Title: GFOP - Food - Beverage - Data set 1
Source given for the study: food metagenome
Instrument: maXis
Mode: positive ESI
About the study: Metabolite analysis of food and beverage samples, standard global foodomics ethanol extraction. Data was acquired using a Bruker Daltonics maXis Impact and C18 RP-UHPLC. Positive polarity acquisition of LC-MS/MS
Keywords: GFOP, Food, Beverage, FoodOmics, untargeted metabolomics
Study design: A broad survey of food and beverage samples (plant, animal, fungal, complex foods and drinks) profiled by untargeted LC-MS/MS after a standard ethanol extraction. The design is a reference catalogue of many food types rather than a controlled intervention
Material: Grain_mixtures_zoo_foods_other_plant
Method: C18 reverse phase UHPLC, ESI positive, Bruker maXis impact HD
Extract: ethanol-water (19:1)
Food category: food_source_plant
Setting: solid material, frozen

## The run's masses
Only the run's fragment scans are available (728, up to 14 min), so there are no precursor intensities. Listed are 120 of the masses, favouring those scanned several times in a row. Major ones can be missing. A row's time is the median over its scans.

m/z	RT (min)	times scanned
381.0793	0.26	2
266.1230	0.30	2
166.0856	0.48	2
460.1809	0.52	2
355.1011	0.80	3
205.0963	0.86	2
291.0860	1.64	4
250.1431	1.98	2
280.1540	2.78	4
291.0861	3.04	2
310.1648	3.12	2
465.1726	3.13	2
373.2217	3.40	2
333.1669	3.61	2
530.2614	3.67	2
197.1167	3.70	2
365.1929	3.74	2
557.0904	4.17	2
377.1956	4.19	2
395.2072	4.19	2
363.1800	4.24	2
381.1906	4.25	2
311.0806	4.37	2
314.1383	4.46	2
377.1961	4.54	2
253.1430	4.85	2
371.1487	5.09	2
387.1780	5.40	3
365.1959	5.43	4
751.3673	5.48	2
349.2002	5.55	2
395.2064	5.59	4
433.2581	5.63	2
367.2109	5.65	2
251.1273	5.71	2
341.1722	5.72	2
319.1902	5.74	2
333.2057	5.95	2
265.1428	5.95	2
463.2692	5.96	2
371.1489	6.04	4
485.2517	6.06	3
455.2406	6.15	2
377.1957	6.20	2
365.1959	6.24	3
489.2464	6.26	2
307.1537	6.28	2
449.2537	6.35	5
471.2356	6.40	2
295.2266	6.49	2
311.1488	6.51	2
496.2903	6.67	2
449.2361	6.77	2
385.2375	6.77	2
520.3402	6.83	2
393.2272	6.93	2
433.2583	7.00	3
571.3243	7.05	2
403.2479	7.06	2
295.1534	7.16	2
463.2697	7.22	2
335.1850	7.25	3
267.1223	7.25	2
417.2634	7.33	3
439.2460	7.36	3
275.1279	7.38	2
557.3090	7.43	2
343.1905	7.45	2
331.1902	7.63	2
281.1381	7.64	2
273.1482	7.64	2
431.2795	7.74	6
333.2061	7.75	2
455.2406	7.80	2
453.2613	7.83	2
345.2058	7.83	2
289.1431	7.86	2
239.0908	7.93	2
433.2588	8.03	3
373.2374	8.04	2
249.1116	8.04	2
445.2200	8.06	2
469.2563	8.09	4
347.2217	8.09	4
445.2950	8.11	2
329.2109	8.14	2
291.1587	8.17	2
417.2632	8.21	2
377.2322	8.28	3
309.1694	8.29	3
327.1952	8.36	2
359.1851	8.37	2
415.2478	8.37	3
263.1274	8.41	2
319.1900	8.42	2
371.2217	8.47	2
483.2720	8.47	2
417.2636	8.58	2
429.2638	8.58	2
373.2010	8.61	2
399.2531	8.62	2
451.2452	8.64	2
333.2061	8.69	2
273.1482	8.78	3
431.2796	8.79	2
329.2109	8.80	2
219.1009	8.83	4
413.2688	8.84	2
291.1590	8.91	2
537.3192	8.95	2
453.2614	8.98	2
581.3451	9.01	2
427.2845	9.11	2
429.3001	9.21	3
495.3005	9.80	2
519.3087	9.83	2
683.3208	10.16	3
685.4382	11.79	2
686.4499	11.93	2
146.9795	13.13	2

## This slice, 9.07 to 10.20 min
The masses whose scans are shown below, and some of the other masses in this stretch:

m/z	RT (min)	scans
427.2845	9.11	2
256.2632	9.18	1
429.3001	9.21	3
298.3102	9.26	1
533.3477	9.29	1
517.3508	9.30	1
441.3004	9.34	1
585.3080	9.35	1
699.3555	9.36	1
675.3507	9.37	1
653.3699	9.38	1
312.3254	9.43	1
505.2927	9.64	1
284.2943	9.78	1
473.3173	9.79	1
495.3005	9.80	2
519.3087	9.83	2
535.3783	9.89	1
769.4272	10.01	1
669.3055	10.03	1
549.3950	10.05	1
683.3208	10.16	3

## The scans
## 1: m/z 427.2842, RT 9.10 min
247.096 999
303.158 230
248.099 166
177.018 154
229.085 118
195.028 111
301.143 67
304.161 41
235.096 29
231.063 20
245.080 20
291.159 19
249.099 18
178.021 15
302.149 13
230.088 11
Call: Ion C27H39O4+, likely [M+H]+ of C27H38O4; structure open.

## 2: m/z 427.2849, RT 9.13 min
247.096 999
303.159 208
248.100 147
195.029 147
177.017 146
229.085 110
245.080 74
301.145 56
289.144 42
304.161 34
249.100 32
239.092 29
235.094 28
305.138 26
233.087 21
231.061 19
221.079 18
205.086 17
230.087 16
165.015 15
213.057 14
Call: Ion C27H39O4+, likely [M+H]+ of C27H38O4; structure open.

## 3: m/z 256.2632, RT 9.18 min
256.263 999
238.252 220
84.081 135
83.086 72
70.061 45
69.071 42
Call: Mass differences fit H2O to 238.252. Tentatively the lipid SPB 16:1;O (C16H33NO, [M+H]+).

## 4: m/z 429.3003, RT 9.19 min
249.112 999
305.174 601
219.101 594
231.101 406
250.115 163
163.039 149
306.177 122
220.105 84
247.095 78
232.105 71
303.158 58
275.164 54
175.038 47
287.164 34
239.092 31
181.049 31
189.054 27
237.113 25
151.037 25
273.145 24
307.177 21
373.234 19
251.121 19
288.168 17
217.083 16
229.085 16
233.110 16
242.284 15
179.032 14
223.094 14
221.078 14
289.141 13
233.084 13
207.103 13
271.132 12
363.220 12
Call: Ion C27H41O4+, likely [M+H]+ of C27H40O4; structure open.

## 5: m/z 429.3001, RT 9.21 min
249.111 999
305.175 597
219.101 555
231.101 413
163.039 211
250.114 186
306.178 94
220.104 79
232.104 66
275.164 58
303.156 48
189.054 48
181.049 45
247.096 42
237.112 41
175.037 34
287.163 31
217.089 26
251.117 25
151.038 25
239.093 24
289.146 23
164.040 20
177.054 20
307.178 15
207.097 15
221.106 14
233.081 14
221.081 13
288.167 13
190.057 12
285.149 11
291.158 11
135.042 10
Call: Ion C27H41O4+, likely [M+H]+ of C27H40O4; structure open.

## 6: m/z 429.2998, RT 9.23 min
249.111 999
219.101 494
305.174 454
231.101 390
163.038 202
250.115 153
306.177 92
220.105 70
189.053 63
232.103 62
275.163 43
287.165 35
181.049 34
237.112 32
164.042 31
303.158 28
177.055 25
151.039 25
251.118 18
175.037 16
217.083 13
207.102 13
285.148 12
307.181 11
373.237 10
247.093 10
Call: Ion C27H41O4+, likely [M+H]+ of C27H40O4; structure open.

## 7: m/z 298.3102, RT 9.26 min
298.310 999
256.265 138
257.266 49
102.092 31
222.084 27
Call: Composition C19H40NO+; not identified further. A better scan would help confirm this.

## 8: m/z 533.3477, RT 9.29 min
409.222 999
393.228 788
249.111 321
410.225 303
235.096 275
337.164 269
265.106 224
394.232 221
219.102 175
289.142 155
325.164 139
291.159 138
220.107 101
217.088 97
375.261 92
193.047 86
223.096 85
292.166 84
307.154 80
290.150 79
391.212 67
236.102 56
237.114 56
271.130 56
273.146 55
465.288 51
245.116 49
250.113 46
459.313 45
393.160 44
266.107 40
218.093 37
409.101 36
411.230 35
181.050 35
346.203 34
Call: Formula candidates: C31H49O7+, score 0.49.

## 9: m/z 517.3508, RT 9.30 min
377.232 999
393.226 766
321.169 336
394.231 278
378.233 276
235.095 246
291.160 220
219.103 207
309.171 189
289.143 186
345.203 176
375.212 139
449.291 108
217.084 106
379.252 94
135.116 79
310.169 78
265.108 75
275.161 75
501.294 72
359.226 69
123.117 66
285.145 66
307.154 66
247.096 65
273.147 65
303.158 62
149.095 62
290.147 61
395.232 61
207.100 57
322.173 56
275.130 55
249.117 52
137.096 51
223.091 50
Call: Ion C31H49O6+, likely [M+H]+ of C31H48O6; structure open.

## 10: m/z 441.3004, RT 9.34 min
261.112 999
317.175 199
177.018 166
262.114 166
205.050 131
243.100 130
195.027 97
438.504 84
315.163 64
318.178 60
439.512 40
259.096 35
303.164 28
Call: Formula candidates: C28H41O4+, score 0.49.

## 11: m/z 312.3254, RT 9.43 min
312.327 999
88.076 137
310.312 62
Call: Ion C20H42NO+, likely [M+H]+ of C20H41NO; structure open.
Ranked candidates for C20H41NO [M+H]+:
- 4-hexadecylmorpholine, CCCCCCCCCCCCCCCCN1CCOCC1, p=0.20
- something else, p=0.80

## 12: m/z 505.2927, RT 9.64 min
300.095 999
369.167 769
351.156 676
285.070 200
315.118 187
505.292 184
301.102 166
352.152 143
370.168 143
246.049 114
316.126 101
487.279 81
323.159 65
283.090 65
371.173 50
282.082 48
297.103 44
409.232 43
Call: Formula candidates: C27H41N2O7+, score 0.15.

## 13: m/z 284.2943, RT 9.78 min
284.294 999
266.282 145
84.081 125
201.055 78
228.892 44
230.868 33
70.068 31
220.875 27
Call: Ion C18H38NO+, likely [M+H]+ of C18H37NO; structure open.

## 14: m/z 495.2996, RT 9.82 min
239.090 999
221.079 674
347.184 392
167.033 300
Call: Tentative composition C33H39N2O2+. A better scan would help confirm this.

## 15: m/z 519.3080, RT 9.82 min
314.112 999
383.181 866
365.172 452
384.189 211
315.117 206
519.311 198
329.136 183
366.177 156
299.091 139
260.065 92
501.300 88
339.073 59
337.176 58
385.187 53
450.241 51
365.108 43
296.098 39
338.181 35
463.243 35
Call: Formula candidates: C28H43N2O7+, score 0.42; C31H44NaO5+, score 0.08.

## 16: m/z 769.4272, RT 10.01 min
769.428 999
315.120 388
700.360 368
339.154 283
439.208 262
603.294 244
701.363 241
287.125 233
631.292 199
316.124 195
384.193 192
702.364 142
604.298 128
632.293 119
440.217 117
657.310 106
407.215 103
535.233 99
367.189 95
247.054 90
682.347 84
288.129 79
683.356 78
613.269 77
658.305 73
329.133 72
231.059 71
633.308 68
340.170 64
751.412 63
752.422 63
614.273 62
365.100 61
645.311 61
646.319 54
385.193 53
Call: Mass differences fit H2O to 751.412, C5H8 to 701.363.

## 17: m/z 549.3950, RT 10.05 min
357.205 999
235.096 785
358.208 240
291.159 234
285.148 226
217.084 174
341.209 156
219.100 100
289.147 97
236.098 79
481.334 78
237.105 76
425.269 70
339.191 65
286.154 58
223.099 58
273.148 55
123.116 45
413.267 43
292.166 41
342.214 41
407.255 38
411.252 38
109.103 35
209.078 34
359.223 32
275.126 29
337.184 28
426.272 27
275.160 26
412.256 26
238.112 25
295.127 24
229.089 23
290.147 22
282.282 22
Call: Tentative composition C36H53O4+. Likely class: Prenol lipids.

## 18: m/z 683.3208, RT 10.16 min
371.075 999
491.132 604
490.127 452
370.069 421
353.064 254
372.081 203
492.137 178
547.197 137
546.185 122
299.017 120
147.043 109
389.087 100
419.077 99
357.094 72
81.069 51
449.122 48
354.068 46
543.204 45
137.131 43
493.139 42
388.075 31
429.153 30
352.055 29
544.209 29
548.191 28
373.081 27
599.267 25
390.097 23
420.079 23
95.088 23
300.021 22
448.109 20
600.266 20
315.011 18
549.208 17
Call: Small ions: 81.069 C6H9+. Formula candidates: C41H47O9+, score 0.23.

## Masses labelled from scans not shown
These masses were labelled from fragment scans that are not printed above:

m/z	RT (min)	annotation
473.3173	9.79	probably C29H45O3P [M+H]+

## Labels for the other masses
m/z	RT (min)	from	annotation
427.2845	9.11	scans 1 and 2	probably C27H38O4 [M+H]+
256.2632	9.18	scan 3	tentatively SPB 16:1;O, C16H33NO [M+H]+
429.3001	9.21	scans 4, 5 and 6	probably C27H40O4 [M+H]+
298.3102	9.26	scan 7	probably C19H40NO+
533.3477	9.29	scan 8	unlabelled
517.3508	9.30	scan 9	probably C31H48O6 [M+H]+
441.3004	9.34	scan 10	unlabelled
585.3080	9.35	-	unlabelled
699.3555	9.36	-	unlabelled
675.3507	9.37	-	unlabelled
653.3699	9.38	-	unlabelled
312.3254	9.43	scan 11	probably C20H41NO [M+H]+
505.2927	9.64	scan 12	unlabelled
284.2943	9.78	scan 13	probably C18H37NO [M+H]+
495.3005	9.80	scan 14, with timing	tentatively C33H39N2O2+, though it may just be [M+Na]+ of the molecule that gives 473.3173 (C29H45O3P)
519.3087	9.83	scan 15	unlabelled
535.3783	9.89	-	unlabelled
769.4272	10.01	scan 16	unlabelled
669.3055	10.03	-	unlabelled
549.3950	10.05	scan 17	tentatively C36H53O4+
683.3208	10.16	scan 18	unlabelled